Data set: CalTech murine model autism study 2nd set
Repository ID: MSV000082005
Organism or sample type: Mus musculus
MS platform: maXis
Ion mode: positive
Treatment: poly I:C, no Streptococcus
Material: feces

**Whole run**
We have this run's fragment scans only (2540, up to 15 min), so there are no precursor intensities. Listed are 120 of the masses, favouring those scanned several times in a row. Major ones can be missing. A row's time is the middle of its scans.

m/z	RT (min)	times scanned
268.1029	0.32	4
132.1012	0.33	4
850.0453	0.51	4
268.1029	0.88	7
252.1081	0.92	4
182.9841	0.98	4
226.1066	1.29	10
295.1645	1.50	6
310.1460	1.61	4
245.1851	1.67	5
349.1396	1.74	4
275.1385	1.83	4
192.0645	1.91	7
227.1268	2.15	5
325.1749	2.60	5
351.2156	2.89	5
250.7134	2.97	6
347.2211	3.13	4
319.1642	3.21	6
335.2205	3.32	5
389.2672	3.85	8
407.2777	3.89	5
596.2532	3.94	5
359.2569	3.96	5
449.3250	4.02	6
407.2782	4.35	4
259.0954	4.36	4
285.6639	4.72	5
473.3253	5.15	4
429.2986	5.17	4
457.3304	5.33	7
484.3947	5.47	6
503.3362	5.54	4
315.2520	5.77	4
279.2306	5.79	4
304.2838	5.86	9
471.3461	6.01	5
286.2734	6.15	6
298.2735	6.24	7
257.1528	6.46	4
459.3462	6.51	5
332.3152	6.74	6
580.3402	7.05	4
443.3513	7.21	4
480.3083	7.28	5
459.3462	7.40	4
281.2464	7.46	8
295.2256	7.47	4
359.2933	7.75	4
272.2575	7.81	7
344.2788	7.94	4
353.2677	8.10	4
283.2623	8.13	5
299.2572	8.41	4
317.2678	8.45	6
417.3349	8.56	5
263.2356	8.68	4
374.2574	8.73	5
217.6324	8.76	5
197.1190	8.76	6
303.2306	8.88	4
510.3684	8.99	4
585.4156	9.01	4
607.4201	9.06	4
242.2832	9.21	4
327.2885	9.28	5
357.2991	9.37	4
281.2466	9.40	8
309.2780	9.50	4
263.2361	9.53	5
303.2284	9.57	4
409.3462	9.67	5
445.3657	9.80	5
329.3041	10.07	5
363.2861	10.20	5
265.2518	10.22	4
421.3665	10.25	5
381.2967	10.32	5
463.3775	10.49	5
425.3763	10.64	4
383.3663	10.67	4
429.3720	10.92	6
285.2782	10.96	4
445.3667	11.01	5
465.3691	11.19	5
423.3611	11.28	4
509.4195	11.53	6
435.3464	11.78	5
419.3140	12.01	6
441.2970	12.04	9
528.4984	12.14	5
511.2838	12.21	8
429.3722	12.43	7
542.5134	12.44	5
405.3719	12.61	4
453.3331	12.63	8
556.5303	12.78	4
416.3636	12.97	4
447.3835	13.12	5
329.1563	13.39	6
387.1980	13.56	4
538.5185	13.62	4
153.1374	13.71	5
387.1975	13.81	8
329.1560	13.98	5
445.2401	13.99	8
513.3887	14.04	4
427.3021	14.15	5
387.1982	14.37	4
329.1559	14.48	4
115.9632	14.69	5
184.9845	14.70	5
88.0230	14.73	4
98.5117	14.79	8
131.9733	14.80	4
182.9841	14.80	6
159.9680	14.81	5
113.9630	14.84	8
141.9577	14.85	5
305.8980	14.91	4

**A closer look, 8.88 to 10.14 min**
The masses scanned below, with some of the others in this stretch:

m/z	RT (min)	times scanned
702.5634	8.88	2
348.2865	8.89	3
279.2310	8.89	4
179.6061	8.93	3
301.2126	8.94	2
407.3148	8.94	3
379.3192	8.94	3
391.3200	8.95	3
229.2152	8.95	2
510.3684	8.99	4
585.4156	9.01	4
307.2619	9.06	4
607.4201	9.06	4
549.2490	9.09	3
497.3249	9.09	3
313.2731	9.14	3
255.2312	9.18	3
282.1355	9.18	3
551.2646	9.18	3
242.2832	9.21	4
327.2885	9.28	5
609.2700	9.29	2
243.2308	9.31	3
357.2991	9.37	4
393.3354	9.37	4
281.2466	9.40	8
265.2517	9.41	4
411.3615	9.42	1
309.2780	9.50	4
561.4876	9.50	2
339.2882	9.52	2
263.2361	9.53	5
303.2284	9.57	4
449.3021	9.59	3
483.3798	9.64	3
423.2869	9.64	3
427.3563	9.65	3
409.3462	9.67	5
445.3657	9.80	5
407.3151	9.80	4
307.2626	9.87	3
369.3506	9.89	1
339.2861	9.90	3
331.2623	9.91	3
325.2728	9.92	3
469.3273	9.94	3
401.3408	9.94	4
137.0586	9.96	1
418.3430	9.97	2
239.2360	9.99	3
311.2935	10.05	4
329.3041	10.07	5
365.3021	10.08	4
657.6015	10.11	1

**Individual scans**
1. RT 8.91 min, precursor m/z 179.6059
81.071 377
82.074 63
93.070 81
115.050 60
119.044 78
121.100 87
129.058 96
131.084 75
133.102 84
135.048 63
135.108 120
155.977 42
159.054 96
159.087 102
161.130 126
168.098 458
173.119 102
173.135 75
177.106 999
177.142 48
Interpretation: No formula scored well. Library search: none.

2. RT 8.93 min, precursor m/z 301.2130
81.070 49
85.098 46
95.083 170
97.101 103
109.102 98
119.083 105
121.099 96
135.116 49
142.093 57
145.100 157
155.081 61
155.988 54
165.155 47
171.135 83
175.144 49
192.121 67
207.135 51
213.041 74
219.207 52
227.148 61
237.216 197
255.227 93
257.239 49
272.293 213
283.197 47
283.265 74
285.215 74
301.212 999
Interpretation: Ion formula probably C18H30NaO2+.

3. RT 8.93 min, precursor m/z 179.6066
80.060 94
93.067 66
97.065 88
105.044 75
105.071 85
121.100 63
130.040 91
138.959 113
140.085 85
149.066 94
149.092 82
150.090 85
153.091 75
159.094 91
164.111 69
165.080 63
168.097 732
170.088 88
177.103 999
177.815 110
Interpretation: No formula scored well. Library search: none.

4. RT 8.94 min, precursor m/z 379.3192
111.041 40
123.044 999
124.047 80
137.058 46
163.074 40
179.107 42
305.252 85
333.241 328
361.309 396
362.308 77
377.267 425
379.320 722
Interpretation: Precursor loses H2O to 361.309. Fragments with one fitting formula: 123.044 C7H7O2+. No formula scored well. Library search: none.

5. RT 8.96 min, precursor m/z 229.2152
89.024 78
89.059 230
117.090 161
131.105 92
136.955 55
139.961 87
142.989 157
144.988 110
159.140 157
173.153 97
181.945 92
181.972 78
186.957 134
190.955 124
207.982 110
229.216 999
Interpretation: C14H29O2+; most likely C14H28O2 as [M+H]+. No structure assigned.

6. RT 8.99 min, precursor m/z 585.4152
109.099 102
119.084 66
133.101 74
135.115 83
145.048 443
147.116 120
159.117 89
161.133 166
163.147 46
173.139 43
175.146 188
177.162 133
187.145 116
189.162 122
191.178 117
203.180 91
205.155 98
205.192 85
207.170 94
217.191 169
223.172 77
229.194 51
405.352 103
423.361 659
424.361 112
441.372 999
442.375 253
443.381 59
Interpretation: Ion formula probably C36H57O6+. A better scan would help confirm this.
Fragment ions: 441.372: C30H49O2+; 423.361: C30H47O+; 229.194: C17H25+; 191.178: C14H23+; 189.162: C14H21+; 177.162: C13H21+; 163.147: C12H19+; 159.117: C12H15+; 147.116: C11H15+; 145.048: C6H9O4+; 133.101: C10H13+

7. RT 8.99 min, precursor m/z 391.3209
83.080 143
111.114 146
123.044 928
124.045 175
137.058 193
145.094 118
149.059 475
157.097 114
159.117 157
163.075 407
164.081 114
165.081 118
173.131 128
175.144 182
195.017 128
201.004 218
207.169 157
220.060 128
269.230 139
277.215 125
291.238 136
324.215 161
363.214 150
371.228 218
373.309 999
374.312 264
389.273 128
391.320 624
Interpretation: Ion formula probably C25H43O3+. A better scan would help confirm this.

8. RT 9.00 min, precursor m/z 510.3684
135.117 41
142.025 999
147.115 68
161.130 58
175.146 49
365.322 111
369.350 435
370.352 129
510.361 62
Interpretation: [M+H]+ of C29H52NO4P; a weak lead is CC(C)CCCC(C)C1CCC2C3CC=C4CC(OP(=O)(O)OCCN)CCC4(C)C3CCC12C or something close to it. A better scan would help confirm this.
Fragment ions: 369.350: C27H45+; 142.025: C2H9NO4P+; 135.117: C10H15+
Chance of each structure for C29H52NO4P [M+H]+: CC(C)CCCC(C)C1CCC2C3CC=C4CC(OP(=O)(O)OCCN)CCC4(C)C3CCC12C (13%); something else (87%)

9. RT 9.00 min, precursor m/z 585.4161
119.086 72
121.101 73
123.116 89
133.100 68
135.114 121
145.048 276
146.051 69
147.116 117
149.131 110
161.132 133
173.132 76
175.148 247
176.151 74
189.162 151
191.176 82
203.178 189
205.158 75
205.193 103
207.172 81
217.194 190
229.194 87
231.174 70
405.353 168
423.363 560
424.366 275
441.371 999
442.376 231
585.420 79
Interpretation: Ion formula probably C36H57O6+.
Fragment ions: 441.371: C30H49O2+; 231.174: C16H23O+; 229.194: C17H25+; 217.194: C16H25+; 207.172: C14H23O+; 205.158: C14H21O+; 203.178: C15H23+; 189.162: C14H21+; 175.148: C13H19+; 173.132: C13H17+; 161.132: C12H17+; 149.131: C11H17+; 147.116: C11H15+; 145.048: C6H9O4+; 133.100: C10H13+; 123.116: C9H15+; 121.101: C9H13+; 119.086: C9H11+

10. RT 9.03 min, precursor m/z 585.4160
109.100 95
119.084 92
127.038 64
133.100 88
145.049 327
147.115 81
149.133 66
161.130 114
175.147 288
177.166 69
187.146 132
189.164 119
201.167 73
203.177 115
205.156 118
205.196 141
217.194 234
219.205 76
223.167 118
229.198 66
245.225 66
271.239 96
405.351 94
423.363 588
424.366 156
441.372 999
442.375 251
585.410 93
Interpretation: Ion formula probably C36H57O6+. A better scan would help confirm this.
Fragment ions: 585.410: precursor; 441.372: C30H49O2+; 405.351: C30H45+; 245.225: C18H29+; 223.167: C14H23O2+; 217.194: C16H25+; 175.147: C13H19+; 147.115: C11H15+; 145.049: C6H9O4+; 133.100: C10H13+; 127.038: C6H7O3+; 109.100: C8H13+

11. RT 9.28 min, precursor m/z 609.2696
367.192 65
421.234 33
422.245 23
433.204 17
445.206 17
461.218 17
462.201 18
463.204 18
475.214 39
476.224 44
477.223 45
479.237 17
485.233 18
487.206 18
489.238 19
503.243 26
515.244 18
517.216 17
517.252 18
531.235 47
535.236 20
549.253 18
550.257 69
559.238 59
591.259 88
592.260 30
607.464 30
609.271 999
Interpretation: Composition C35H37N4O6+; not identified further.
Fragment ions: 609.271: precursor; 591.259: C35H35N4O5+ loss of H2O; 531.235: C33H31N4O3+ loss of C2H6O3; 517.216: C29H31N3O6+•; 503.243: C32H31N4O2+; 489.238: C29H33N2O5+; 487.206: C28H29N3O5+•; 479.237: C27H33N3O5+•; 463.204: C33H25N3+•; 462.201: C26H28N3O5+; 445.206: C22H29N4O6+; 422.245: C30H32NO+; 421.234: C27H33O4+; 367.192: C26H25NO+•

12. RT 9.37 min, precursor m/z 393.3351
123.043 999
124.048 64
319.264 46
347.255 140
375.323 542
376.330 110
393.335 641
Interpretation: C25H45O3+; most likely C25H44O3 as [M+H]+. No structure assigned.
Fragment ions: 393.335: precursor; 375.323: C25H43O2+ loss of H2O; 123.043: C7H7O2+

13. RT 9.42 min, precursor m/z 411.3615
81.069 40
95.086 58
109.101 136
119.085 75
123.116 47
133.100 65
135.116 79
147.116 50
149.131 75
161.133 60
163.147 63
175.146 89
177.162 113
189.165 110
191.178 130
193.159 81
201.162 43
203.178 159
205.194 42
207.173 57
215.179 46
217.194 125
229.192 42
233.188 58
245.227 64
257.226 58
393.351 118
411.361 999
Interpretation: Composition C29H47O+; not identified further. Likely class: Prenol lipids.
Fragment ions: 411.361: precursor; 393.351: C29H45+ loss of H2O; 257.226: C19H29+; 217.194: C16H25+; 215.179: C16H23+; 207.173: C14H23O+; 205.194: C15H25+; 203.178: C15H23+; 201.162: C15H21+; 191.178: C14H23+; 177.162: C13H21+; 163.147: C12H19+; 149.131: C11H17+; 147.116: C11H15+; 135.116: C10H15+; 133.100: C10H13+; 123.116: C9H15+; 119.085: C9H11+; 109.101: C8H13+; 95.086: C7H11+; 81.069: C6H9+

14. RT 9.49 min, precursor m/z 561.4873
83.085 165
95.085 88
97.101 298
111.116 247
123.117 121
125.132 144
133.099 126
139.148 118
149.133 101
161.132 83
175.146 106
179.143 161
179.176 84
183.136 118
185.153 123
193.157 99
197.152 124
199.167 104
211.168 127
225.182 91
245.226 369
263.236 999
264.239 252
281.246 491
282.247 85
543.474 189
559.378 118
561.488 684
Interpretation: Composition C36H65O4+; not identified further. Likely class: Fatty Acyls.
Fragment ions: 561.488: precursor; 543.474: C36H63O3+ loss of H2O; 281.246: C18H33O2+; 263.236: C18H31O+; 245.226: C18H29+; 211.168: C13H23O2+; 197.152: C12H21O2+; 193.157: C13H21O+; 185.153: C11H21O2+; 179.143: C12H19O+; 161.132: C12H17+; 149.133: C11H17+; 139.148: C10H19+; 125.132: C9H17+; 123.117: C9H15+; 111.116: C8H15+; 97.101: C7H13+; 95.085: C7H11+; 83.085: C6H11+

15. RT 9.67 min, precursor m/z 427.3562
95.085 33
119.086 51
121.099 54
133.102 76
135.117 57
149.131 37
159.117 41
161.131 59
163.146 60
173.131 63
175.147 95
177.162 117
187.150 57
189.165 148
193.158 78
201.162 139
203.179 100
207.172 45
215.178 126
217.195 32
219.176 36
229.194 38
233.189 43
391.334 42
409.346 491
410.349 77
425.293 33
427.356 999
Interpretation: C29H47O2+; most likely C29H46O2 as [M+H]+. No structure assigned.
Fragment ions: 427.356: precursor; 409.346: C29H45O+ loss of H2O; 391.334: C29H43+ loss of 2 H2O; 233.189: C16H25O+; 229.194: C17H25+; 215.178: C16H23+; 207.172: C14H23O+; 203.179: C15H23+; 201.162: C15H21+; 193.158: C13H21O+; 177.162: C13H21+; 175.147: C13H19+; 173.131: C13H17+; 159.117: C12H15+; 149.131: C11H17+; 135.117: C10H15+; 95.085: C7H11+

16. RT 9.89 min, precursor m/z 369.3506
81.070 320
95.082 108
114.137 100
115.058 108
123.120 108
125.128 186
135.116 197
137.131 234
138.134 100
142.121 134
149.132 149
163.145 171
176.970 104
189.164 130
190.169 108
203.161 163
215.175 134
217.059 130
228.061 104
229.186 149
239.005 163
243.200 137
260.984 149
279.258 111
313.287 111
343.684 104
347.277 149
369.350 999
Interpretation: Ion formula probably C27H45+.

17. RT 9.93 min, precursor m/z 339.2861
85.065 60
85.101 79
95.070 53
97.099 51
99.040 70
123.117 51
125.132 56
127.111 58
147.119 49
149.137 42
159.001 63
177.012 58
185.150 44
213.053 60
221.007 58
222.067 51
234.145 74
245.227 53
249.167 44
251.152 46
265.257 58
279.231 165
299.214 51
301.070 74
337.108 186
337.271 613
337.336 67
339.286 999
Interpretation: Fragments with one fitting formula: 125.132 C9H17+, 85.101 C6H13+. No formula scored well. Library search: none.

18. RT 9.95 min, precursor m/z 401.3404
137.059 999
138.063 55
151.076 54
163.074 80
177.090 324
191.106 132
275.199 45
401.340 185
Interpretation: Composition C27H45O2+; not identified further. Likely class: Prenol lipids.
Fragment ions: 401.340: precursor; 275.199: C18H27O2+; 191.106: C12H15O2+; 177.090: C11H13O2+; 163.074: C10H11O2+; 137.059: C8H9O2+

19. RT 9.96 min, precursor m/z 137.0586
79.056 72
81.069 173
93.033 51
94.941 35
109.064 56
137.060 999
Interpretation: Precursor loses CO to 109.064. Fragments with one fitting formula: 109.064 C7H9O+, 93.033 C6H5O+, 81.069 C6H9+. No formula scored well. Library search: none.

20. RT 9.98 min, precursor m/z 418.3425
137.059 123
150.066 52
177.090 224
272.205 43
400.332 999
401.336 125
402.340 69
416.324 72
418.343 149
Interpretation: Precursor loses H2O to 400.332. Candidate ion formulas, none certain: C25H44N3O2+ 0.81. If right, neutral C25H43N3O2, [M+H]+. Under C25H44N3O2+: assigned product ions: 400.332 C25H42N3O+, 177.090 C11H13O2+, 137.059 C8H9O2+. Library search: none.

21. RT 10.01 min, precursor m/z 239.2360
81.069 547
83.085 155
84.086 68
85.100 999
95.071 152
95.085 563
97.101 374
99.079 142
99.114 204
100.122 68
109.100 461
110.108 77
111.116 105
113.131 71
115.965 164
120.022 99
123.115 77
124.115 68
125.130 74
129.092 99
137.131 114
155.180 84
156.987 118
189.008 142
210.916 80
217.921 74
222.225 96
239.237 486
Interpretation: Composition C16H31O+; not identified further. Likely class: Fatty Acyls. May be an in-source fragment.
Fragment ions: 239.237: precursor; 137.131: C10H17+; 111.116: C8H15+; 109.100: C8H13+; 97.101: C7H13+; 95.085: C7H11+; 85.100: C6H13+; 83.085: C6H11+; 81.069: C6H9+

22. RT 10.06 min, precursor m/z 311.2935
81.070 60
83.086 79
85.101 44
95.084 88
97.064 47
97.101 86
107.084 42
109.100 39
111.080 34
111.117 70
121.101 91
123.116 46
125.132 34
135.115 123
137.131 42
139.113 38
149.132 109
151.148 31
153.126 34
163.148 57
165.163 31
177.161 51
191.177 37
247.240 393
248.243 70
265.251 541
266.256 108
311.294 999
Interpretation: C20H39O2+; most likely C20H38O2 as [M+H]+. No structure assigned. Likely class: Fatty Acyls.
Fragment ions: 311.294: precursor; 265.251: C18H33O+ loss of C2H6O; 247.240: C18H31+; 165.163: C12H21+; 153.126: C10H17O+; 151.148: C11H19+; 149.132: C11H17+; 137.131: C10H17+; 135.115: C10H15+; 125.132: C9H17+; 123.116: C9H15+; 121.101: C9H13+; 111.117: C8H15+; 111.080: C7H11O+; 109.100: C8H13+; 97.101: C7H13+; 97.064: C6H9O+; 95.084: C7H11+; 85.101: C6H13+; 83.086: C6H11+; 81.070: C6H9+

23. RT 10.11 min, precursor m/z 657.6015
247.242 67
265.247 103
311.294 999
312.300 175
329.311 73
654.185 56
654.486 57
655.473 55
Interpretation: Composition C40H81O6+; not identified further. This ion alone may not settle the call.

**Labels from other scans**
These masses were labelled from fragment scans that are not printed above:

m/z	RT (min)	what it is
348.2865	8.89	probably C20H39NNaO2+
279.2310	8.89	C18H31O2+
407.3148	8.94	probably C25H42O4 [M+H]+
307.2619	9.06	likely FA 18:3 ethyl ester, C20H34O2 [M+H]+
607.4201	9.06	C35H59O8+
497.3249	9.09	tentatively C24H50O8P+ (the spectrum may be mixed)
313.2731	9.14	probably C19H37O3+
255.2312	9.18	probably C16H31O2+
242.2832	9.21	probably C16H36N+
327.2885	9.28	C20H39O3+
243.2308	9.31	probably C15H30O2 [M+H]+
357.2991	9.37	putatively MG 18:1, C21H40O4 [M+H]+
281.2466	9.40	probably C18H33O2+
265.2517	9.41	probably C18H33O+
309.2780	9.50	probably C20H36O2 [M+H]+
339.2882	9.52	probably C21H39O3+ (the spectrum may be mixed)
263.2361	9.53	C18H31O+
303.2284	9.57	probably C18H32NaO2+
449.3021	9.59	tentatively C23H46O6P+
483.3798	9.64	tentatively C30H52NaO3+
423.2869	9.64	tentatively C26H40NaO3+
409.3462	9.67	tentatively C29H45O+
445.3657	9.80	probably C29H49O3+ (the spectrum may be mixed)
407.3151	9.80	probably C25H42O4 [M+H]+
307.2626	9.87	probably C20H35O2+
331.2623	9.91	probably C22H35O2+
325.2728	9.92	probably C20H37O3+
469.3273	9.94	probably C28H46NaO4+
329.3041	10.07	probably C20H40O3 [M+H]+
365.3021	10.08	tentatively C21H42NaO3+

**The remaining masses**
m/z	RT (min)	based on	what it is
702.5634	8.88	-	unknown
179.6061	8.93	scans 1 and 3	unknown
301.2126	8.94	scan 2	tentatively C18H30NaO2+
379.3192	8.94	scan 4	unknown
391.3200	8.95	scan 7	tentatively C25H43O3+
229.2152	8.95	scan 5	probably C14H28O2 [M+H]+
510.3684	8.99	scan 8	tentatively CC(C)CCCC(C)C1CCC2C3CC=C4CC(OP(=O)(O)OCCN)CCC4(C)C3CCC12C or an isomer, C29H52NO4P [M+H]+
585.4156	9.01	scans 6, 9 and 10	tentatively C36H57O6+
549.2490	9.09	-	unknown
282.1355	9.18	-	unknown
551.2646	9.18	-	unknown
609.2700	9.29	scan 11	C35H37N4O6+
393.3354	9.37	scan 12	probably C25H44O3 [M+H]+
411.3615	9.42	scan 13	C29H47O+
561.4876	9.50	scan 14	C36H65O4+
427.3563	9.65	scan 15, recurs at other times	probably C29H46O2 [M+H]+ (perhaps background, or a peak's tail)
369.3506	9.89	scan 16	tentatively C27H45+
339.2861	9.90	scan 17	unknown
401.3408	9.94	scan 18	C27H45O2+
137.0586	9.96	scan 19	unknown
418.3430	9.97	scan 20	unknown
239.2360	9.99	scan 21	C16H31O+
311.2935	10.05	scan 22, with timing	probably [M+H-H2O]+ of the molecule that gives 329.3041 (C20H40O3)
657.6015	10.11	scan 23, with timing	probably [2M+H]+ of the molecule that gives 329.3041 (C20H40O3)

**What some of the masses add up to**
- At 10.07 min, 3 masses probably come from one molecule, C20H40O3: 329.3041 [M+H]+, 311.2935 [M+H-H2O]+ and 657.6015 [2M+H]+.